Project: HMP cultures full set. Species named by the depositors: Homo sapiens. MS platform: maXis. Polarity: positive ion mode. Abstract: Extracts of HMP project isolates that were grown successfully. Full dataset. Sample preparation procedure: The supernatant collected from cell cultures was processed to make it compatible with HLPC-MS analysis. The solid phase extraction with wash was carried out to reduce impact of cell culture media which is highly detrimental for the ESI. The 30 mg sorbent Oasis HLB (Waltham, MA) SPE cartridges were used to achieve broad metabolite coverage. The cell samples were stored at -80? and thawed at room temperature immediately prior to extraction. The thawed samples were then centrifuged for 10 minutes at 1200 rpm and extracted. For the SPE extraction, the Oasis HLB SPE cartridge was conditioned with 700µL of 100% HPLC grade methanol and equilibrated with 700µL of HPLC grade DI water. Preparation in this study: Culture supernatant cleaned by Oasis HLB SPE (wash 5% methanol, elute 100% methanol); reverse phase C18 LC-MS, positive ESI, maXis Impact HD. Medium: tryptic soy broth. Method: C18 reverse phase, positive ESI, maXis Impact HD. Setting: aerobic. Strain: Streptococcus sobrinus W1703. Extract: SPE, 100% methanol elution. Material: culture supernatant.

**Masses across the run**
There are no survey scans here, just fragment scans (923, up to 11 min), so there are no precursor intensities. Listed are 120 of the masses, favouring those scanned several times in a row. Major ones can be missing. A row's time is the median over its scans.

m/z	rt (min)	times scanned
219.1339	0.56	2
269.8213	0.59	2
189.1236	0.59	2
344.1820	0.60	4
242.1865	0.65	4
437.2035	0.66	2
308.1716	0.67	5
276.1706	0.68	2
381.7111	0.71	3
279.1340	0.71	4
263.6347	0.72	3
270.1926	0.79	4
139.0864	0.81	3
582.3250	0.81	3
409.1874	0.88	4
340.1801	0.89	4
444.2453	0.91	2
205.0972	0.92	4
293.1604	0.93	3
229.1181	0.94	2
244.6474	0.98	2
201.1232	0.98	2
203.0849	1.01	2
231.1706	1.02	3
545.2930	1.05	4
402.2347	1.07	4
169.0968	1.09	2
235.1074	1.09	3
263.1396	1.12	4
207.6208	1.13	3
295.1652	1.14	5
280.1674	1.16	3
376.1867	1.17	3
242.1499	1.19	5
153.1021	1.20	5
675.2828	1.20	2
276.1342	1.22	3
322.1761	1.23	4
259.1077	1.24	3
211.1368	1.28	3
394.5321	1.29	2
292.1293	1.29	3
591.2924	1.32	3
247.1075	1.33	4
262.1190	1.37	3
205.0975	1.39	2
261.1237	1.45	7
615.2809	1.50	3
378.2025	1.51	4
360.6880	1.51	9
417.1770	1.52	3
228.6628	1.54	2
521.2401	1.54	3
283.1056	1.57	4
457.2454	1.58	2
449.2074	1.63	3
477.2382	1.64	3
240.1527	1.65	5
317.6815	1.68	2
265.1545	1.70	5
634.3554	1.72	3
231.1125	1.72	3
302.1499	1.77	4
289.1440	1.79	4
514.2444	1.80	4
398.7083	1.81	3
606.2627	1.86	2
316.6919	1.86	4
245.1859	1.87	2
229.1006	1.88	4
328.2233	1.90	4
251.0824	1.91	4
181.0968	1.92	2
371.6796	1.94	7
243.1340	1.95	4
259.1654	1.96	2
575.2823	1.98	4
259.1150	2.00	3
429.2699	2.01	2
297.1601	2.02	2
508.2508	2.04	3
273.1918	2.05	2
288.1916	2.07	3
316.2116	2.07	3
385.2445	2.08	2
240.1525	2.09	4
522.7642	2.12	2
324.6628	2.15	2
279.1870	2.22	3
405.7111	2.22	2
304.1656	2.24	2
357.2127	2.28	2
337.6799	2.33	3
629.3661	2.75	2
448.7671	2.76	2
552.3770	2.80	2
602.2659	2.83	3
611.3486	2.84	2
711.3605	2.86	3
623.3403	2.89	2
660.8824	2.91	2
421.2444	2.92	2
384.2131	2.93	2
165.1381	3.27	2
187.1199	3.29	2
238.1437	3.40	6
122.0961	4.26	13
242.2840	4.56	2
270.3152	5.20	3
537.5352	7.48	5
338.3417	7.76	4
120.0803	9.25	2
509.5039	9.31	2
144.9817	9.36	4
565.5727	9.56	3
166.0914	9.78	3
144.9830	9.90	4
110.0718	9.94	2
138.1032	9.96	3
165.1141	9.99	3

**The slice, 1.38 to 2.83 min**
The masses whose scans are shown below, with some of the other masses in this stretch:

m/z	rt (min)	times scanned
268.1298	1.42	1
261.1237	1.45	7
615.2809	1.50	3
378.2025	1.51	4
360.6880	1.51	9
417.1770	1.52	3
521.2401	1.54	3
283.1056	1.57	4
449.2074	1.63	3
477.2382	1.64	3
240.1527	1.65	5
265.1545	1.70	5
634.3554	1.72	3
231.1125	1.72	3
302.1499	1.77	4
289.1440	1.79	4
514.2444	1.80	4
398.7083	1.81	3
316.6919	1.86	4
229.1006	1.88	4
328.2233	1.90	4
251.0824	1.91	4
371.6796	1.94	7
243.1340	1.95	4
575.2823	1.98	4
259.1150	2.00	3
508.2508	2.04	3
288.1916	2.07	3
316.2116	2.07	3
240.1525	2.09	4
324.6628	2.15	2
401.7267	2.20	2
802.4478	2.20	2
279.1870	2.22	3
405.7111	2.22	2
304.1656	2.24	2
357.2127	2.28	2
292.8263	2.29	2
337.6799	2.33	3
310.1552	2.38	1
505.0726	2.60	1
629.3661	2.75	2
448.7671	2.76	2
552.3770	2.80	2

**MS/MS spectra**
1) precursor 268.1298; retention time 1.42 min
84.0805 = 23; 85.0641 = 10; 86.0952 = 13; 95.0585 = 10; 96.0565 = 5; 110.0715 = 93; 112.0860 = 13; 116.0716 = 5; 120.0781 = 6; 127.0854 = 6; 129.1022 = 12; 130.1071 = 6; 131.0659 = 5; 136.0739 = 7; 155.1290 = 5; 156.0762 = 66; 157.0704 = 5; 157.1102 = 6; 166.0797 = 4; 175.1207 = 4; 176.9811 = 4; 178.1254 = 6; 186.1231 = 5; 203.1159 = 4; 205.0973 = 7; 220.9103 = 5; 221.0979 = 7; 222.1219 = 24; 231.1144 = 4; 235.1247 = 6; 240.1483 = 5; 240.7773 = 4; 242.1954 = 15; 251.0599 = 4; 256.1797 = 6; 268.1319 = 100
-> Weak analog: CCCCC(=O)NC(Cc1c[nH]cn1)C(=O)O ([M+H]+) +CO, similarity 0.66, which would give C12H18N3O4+. Candidate ion formulas, none certain: C12H18N3O4+ 0.73. Top candidate: [M+H]+ of C12H17N3O4. Under C12H18N3O4+: assigned ions: 222.1219 C11H16N3O2+, 205.0973 C11H13N2O2+, 186.1231 C8H16N3O2+, 156.0762 C6H10N3O2+, 129.1022 C6H13N2O+, 127.0854 C6H11N2O+, 112.0860 C5H10N3+, 110.0715 C5H8N3+, 86.0952 C5H12N+, 85.0641 C5H9O+, 84.0805 C5H10N+.

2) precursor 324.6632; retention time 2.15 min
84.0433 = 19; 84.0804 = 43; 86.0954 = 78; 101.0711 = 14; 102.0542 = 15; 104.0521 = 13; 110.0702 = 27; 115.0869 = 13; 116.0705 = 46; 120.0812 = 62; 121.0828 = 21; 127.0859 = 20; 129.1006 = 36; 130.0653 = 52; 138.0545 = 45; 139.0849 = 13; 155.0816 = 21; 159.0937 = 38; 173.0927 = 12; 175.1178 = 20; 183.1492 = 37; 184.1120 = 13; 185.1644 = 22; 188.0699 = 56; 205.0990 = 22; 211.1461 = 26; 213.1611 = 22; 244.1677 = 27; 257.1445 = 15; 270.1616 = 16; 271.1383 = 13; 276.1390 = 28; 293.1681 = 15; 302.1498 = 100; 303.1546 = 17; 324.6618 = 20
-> Fragments with one fitting formula: 120.0812 C8H10N+, 116.0705 C5H10NO2+, 115.0869 C5H11N2O+, 102.0542 C4H8NO2+, 101.0711 C4H9N2O+, 86.0954 C5H12N+, 84.0804 C5H10N+. Possible markers: 120.0812 (phenylalanine immonium), 86.0954 (leucine or isoleucine immonium), 84.0804 (lysine or pipecolate immonium).

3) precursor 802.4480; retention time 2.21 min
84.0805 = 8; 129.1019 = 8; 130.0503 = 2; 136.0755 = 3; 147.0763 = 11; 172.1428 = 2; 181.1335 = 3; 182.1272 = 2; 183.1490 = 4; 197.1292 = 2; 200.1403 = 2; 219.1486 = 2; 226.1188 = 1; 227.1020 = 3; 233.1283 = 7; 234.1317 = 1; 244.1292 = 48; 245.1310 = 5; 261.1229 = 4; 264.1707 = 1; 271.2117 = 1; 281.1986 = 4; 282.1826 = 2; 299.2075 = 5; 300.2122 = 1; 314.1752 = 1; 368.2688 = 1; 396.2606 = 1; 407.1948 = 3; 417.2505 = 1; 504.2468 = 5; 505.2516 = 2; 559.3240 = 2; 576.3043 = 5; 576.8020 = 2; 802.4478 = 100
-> [M+H]+ of C38H59N9O10; a weak lead is CC(NC(=O)C(N)CCCCN)C(=O)NC(C(=O)N1CCCC1C(=O)NC(Cc1ccc(O)cc1)C(=O)N1CCCC1C(=O)NC(CCC(N)=O)C(=O)O)C(C)C or something close to it. Estimated probability 0.56. Class: Carboxylic acids and derivatives.
Annotated peaks: 84.0805: C5H10N+; 129.1019: C6H13N2O+; 130.0503: C5H8NO3+; 136.0755: C8H10NO+; 147.0763: C5H11N2O3+; 181.1335: C10H17N2O+; 183.1490: C10H19N2O+; 197.1292: C10H17N2O2+; 233.1283: C13H17N2O2+; 261.1229: C14H17N2O3+; 281.1986: C19H25N2+; 299.2075: C14H27N4O3+; 802.4478: C38H60N9O10+ (precursor)

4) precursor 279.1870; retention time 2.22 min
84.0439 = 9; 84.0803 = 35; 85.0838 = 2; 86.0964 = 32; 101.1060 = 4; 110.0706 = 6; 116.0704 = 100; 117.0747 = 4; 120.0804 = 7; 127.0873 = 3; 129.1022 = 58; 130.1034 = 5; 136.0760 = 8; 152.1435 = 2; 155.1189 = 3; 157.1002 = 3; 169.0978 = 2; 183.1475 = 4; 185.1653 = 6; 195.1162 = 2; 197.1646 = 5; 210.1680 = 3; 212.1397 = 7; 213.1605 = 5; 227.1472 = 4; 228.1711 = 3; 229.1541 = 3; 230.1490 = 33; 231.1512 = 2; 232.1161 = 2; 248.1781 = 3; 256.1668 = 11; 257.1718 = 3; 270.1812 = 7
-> Tentative composition C19H23N2+. A better scan would help confirm this. Much of the strong signal is not assigned to this ion.

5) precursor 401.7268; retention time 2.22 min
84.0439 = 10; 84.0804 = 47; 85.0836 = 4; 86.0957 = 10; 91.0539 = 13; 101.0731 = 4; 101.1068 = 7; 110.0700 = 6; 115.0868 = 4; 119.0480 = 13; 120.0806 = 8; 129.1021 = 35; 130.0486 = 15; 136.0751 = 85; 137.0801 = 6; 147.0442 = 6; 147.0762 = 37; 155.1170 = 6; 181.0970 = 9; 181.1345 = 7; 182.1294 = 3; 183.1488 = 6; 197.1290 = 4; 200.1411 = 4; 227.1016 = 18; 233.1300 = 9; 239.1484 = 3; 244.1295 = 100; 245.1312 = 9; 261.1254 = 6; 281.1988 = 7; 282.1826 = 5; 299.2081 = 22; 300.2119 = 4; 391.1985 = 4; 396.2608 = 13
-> Fragments with one fitting formula: 120.0806 C8H10N+, 101.1068 C5H13N2+, 91.0539 C7H7+, 86.0957 C5H12N+, 84.0804 C5H10N+, 84.0439 C4H6NO+. Possible markers: 84.0804 (lysine or pipecolate immonium).

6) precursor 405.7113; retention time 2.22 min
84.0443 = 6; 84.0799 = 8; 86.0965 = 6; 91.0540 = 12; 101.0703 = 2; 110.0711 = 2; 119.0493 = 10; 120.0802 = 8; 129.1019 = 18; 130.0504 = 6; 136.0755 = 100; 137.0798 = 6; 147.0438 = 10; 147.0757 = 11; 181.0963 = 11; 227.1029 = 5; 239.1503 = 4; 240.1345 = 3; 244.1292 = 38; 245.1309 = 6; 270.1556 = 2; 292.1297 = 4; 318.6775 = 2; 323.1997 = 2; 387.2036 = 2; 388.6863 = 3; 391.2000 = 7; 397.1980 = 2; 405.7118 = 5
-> Fragments with one fitting formula: 120.0802 C8H10N+, 91.0540 C7H7+, 86.0965 C5H12N+, 84.0799 C5H10N+, 84.0443 C4H6NO+.

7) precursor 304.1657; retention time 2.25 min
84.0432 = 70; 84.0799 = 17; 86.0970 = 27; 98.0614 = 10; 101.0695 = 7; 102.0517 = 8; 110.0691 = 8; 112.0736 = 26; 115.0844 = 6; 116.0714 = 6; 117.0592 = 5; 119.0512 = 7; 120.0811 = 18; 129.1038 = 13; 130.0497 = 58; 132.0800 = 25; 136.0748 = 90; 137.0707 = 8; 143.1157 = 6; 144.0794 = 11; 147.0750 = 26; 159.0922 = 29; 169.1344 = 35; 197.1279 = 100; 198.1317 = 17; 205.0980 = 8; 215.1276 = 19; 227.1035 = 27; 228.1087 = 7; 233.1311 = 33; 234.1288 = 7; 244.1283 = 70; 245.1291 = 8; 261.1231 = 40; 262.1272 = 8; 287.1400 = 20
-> [M+H]+ of C16H21N3O3; a weak lead is Val-trp, CC(C)C(N)C(=O)NC(Cc1c[nH]c2ccccc12)C(=O)O or something close to it. Estimated probability 0.69. Class: Carboxylic acids and derivatives.
Annotated peaks: 84.0432: C4H6NO+; 84.0799: C5H10N+; 86.0970: C5H12N+; 101.0695: C4H9N2O+; 116.0714: C5H10NO2+; 120.0811: C8H10N+; 130.0497: C5H8NO3+; 132.0800: C9H10N+; 136.0748: C8H10NO+; 137.0707: C7H9N2O+; 144.0794: C10H10N+; 147.0750: C5H11N2O3+; 159.0922: C10H11N2+; 197.1279: C10H17N2O2+; 205.0980: C11H13N2O2+; 227.1035: C13H13N3O+•; 261.1231: C14H17N2O3+; 287.1400: C16H19N2O3+
Ranked candidates for C16H21N3O3 [M+H]+: Val-trp, CC(C)C(N)C(=O)NC(Cc1c[nH]c2ccccc12)C(=O)O 0.20; tryptophylvaline, CC(C)C(NC(=O)C(N)Cc1c[nH]c2ccccc12)C(=O)O 0.17; other 0.63

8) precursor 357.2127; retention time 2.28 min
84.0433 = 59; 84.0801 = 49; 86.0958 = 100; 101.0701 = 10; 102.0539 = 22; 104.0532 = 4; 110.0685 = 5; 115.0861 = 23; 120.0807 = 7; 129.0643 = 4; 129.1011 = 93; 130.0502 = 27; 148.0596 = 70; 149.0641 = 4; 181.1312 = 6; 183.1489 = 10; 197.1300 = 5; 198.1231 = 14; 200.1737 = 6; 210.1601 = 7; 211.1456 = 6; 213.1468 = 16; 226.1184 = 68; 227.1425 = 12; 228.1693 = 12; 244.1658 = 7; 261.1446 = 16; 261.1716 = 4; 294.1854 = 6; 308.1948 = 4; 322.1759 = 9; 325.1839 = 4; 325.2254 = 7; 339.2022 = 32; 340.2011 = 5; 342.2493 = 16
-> Ion C16H29N4O5+, likely [M+H]+ of C16H28N4O5; structure open. Estimated probability 0.87.
Annotated peaks: 84.0433: C4H6NO+; 84.0801: C5H10N+; 86.0958: C5H12N+; 101.0701: C4H9N2O+; 102.0539: C4H8NO2+; 115.0861: C5H11N2O+; 120.0807: C8H10N+; 129.0643: C5H9N2O2+; 129.1011: C6H13N2O+; 130.0502: C5H8NO3+; 148.0596: C5H10NO4+; 183.1489: C10H19N2O+; 198.1231: C9H16N3O2+; 200.1737: C10H22N3O+; 210.1601: C11H20N3O+; 226.1184: C10H16N3O3+; 227.1425: C14H17N3+•; 228.1693: C11H22N3O2+; 244.1658: C11H22N3O3+; 261.1446: C11H21N2O5+; 322.1759: C16H24N3O4+; 325.1839: C15H25N4O4+; 339.2022: C16H27N4O4+

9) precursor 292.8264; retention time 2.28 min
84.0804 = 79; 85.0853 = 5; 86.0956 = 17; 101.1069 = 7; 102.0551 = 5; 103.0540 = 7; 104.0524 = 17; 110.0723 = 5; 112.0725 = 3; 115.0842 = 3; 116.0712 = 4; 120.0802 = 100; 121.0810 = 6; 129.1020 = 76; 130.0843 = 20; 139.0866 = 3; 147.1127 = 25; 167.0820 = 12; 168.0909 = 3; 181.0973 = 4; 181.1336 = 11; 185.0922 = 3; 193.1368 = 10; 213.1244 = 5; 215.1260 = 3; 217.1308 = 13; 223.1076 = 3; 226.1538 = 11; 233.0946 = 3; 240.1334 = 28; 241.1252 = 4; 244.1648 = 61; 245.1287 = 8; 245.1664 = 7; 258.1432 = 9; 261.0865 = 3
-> Fragments with one fitting formula: 86.0956 C5H12N+, 84.0804 C5H10N+. Possible markers: 86.0956 (leucine or isoleucine immonium), 84.0804 (lysine or pipecolate immonium).

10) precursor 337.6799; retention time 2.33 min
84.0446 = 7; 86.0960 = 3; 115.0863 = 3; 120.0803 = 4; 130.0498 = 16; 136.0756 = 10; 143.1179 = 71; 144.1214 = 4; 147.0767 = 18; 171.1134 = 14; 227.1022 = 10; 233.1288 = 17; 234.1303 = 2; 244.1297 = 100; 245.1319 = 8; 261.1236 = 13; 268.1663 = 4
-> Fragments with one fitting formula: 130.0498 C5H8NO3+, 84.0446 C4H6NO+.

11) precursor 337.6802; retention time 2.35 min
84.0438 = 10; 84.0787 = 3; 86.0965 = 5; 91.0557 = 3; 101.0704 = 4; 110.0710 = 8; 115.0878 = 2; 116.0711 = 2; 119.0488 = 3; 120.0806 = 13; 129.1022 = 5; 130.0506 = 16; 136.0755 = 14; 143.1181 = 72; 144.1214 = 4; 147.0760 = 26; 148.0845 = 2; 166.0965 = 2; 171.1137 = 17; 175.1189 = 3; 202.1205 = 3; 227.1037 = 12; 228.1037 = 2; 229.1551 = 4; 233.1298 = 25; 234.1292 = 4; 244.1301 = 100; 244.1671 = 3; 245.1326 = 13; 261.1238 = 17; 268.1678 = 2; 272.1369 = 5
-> Fragments with one fitting formula: 120.0806 C8H10N+, 86.0965 C5H12N+, 84.0438 C4H6NO+.

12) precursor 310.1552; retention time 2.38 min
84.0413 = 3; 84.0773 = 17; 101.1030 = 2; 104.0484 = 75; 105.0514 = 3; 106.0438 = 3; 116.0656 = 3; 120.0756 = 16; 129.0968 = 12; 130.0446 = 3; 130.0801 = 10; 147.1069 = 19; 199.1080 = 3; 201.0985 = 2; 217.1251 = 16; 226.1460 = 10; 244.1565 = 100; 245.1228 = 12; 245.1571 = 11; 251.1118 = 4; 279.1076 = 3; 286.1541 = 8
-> Candidate ion formulas, none certain: C18H20N3O2+ 0.41.

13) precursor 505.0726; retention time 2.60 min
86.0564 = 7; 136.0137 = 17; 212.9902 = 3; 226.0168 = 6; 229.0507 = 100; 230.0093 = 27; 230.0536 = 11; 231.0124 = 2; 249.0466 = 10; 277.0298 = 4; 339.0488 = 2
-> Candidate ion formulas, none certain: C13H23N4O13P2+ 0.16.

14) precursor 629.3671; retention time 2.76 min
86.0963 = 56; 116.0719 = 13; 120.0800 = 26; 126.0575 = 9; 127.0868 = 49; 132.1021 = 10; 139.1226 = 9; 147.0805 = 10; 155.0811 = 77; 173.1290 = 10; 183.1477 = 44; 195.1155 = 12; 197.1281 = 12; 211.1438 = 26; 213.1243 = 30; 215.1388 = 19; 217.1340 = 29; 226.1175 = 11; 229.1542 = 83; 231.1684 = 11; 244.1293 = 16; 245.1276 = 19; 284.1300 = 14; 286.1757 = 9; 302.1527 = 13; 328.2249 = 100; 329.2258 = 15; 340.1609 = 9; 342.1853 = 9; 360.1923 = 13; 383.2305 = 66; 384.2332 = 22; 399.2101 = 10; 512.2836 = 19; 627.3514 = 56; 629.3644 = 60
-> [M+H]+ of C32H48N6O7; a weak lead is CCC(C)C(NC(=O)C1CCCN1C(=O)C(Cc1ccccc1)NC(=O)C1CCCN1C(=O)CN)C(=O)NC(C(=O)O)C(C)C or something close to it. Estimated probability 0.51. Class: Polypeptides.
Annotated peaks: 86.0963: C5H12N+; 120.0800: C8H10N+; 127.0868: C6H11N2O+; 132.1021: C6H14NO2+; 139.1226: C8H15N2+; 147.0805: C10H11O+; 155.0811: C7H11N2O2+; 173.1290: C8H17N2O2+; 183.1477: C10H19N2O+; 195.1155: C15H15+; 197.1281: C10H17N2O2+; 211.1438: C11H19N2O2+; 213.1243: C10H17N2O3+; 215.1388: C10H19N2O3+; 217.1340: C13H17N2O+; 226.1175: C10H16N3O3+; 229.1542: C11H21N2O3+; 244.1293: C10H18N3O4+; 245.1276: C14H17N2O2+; 286.1757: C13H24N3O4+; 302.1527: C21H20NO+; 328.2249: C21H30NO2+; 340.1609: C14H22N5O5+; 342.1853: C24H24NO+; 512.2836: C27H38N5O5+; 629.3644: C32H49N6O7+ (precursor)
Ranked candidates for C32H48N6O7 [M+H]+: CCC(C)C(NC(=O)C1CCCN1C(=O)C(Cc1ccccc1)NC(=O)C1CCCN1C(=O)CN)C(=O)NC(C(=O)O)C(C)C 0.28; CC(C)CC(NC(=O)C1CCCN1C(=O)C(Cc1ccccc1)NC(=O)C1CCCN1C(=O)CN)C(=O)NC(C(=O)O)C(C)C (in silico) 0.05; other 0.67

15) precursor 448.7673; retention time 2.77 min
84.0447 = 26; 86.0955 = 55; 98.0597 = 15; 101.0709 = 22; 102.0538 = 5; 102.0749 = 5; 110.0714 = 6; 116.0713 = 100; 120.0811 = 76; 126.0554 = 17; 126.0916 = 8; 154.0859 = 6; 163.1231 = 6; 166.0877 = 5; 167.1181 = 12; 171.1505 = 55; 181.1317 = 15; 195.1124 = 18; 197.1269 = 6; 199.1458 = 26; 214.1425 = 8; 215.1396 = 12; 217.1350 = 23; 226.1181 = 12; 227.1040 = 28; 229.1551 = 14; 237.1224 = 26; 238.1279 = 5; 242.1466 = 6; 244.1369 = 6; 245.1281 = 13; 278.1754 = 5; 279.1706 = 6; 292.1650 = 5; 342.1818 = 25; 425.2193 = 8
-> Fragments with one fitting formula: 167.1181 C9H15N2O+, 126.0916 C7H12NO+, 126.0554 C6H8NO2+, 120.0811 C8H10N+, 116.0713 C5H10NO2+, 101.0709 C4H9N2O+, 86.0955 C5H12N+, 84.0447 C4H6NO+. Possible markers: 120.0811 (phenylalanine immonium), 86.0955 (leucine or isoleucine immonium), 84.0447 (glutamate or glutamine fragment).

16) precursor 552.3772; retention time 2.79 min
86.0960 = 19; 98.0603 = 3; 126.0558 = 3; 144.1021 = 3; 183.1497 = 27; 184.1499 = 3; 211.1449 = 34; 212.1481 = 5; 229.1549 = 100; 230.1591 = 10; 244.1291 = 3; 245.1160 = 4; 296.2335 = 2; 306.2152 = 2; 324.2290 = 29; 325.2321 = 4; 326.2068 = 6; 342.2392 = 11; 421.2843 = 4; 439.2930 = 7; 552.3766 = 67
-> Ion C28H50N5O6+, likely [M+H]+ of C28H49N5O6; structure open. Estimated probability 0.98. Class: Carboxylic acids and derivatives.
Annotated peaks: 86.0960: C5H12N+; 183.1497: C10H19N2O+; 211.1449: C11H19N2O2+; 229.1549: C11H21N2O3+; 245.1160: C15H17O3+; 326.2068: C16H28N3O4+; 421.2843: C27H37N2O2+; 552.3766: C28H50N5O6+ (precursor)
Ranked candidates for C28H49N5O6 [M+H]+: CC(C)CC(N)C(=O)N1CCCC1C(=O)NC(CC(C)C)C(=O)N1CCCC1C(=O)NC(CC(C)C)C(=O)O 0.33; CCC(C)C(N)C(=O)N1CCCC1C(=O)NC(C(=O)N1CCCC1C(=O)NC(C(=O)O)C(C)CC)C(C)CC (in silico) 0.10; other 0.57

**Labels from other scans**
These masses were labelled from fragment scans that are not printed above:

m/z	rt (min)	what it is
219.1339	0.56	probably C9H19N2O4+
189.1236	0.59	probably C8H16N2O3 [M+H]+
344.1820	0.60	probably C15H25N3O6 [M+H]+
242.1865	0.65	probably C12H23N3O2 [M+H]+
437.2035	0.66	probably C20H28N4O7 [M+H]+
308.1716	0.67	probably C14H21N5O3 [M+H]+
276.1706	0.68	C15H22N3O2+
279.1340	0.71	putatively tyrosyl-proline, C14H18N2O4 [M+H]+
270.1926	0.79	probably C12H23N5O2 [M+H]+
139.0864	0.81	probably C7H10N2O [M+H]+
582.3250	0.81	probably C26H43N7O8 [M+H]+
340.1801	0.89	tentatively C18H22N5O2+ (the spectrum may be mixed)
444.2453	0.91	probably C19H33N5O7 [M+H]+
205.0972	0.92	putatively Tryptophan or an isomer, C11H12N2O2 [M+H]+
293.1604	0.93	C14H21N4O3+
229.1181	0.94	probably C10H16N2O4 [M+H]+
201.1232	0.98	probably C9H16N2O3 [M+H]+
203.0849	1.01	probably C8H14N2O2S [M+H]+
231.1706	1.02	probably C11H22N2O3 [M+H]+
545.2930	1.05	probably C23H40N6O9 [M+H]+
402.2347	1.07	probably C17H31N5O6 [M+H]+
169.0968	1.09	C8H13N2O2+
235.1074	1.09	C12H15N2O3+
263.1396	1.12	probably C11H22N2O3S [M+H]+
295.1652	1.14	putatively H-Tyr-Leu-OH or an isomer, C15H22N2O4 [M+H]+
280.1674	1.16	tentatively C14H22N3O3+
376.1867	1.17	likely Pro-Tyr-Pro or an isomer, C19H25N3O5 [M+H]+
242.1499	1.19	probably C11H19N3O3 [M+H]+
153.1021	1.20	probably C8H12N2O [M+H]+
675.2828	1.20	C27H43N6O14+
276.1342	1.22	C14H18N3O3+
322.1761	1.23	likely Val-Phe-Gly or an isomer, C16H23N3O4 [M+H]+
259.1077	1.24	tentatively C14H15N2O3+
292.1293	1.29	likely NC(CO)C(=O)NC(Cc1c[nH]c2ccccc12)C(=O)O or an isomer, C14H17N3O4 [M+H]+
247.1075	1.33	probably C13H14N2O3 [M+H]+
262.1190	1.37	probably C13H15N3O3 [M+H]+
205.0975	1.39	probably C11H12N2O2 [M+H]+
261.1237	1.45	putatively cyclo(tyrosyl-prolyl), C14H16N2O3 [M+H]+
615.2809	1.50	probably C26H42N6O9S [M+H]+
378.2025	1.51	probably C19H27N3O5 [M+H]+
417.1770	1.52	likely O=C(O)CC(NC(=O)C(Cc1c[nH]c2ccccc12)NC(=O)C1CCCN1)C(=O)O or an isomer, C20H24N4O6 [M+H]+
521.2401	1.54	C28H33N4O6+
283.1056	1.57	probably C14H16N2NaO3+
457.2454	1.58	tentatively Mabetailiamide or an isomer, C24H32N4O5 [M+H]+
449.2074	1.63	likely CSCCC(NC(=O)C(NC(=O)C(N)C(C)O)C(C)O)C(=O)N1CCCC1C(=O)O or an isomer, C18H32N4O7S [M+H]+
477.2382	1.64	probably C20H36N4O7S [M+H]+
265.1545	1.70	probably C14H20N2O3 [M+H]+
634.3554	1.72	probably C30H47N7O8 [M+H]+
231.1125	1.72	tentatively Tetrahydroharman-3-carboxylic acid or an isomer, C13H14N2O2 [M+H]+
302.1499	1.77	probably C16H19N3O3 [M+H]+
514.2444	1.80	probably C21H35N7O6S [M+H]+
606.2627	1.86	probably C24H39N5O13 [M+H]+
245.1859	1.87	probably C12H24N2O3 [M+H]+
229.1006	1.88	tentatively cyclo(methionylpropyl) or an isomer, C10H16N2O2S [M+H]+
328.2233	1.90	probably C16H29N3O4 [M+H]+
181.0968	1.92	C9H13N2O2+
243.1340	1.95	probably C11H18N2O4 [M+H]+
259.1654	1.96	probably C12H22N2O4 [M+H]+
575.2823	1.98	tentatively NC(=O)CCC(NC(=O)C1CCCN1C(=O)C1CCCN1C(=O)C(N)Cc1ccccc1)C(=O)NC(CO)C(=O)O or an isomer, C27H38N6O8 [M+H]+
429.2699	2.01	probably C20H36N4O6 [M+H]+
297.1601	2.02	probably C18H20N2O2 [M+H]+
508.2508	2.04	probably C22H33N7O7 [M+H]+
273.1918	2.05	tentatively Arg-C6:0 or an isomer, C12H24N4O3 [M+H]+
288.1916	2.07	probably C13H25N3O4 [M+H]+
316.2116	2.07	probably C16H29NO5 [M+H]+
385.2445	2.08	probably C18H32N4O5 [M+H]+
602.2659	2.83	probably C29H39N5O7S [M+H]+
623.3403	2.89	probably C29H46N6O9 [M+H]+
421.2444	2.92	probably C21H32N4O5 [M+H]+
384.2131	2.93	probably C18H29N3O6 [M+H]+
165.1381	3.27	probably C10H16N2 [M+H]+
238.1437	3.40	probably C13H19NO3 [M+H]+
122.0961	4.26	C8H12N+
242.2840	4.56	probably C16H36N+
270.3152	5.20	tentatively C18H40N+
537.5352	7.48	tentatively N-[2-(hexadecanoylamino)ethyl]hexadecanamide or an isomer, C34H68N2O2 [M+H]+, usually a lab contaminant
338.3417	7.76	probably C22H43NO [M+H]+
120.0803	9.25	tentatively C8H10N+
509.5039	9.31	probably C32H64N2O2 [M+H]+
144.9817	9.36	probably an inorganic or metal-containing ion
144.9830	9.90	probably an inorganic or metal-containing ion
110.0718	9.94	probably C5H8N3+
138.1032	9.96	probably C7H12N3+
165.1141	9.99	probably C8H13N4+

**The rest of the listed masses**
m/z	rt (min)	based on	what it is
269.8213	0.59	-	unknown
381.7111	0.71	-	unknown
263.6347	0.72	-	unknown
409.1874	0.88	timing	probably [2M+H]+ of the molecule that gives 205.0972 (putatively Tryptophan or an isomer)
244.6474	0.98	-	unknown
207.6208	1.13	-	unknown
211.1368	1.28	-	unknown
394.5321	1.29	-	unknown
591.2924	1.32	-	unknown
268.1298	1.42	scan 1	unknown
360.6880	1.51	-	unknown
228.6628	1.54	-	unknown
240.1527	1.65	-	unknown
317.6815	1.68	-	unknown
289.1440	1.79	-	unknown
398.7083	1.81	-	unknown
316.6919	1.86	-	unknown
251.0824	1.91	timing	probably [M+Na]+ of the molecule that gives 229.1006 (tentatively cyclo(methionylpropyl) or an isomer)
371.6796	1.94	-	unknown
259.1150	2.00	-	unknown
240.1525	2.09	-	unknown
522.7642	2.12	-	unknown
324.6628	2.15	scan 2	unknown
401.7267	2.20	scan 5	unknown
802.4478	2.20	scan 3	tentatively CC(NC(=O)C(N)CCCCN)C(=O)NC(C(=O)N1CCCC1C(=O)NC(Cc1ccc(O)cc1)C(=O)N1CCCC1C(=O)NC(CCC(N)=O)C(=O)O)C(C)C or an isomer, C38H59N9O10 [M+H]+
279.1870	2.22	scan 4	tentatively C19H23N2+ (the spectrum may be mixed)
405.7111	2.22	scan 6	unknown
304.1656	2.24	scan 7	tentatively Val-trp or an isomer, C16H21N3O3 [M+H]+
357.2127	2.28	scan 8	probably C16H28N4O5 [M+H]+
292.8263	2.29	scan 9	unknown
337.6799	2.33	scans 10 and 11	unknown
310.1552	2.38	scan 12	unknown
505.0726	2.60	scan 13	unknown
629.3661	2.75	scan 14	tentatively CCC(C)C(NC(=O)C1CCCN1C(=O)C(Cc1ccccc1)NC(=O)C1CCCN1C(=O)CN)C(=O)NC(C(=O)O)C(C)C or an isomer, C32H48N6O7 [M+H]+
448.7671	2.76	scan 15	unknown
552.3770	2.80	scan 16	probably C28H49N5O6 [M+H]+
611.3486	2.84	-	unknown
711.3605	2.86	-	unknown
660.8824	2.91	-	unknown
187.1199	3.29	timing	probably [M+Na]+ of the molecule that gives 165.1381 (C10H16N2)
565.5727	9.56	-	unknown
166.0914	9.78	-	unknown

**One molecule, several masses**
- At 0.92 min, 2 masses probably come from one molecule, putatively Tryptophan or an isomer (C11H12N2O2): 205.0972 [M+H]+ and 409.1874 [2M+H]+.
- At 1.88 min, 2 masses probably come from one molecule, tentatively cyclo(methionylpropyl) or an isomer (C10H16N2O2S): 229.1006 [M+H]+ and 251.0824 [M+Na]+.
- At 3.27 min, 2 masses probably come from one molecule, C10H16N2: 165.1381 [M+H]+ and 187.1199 [M+Na]+.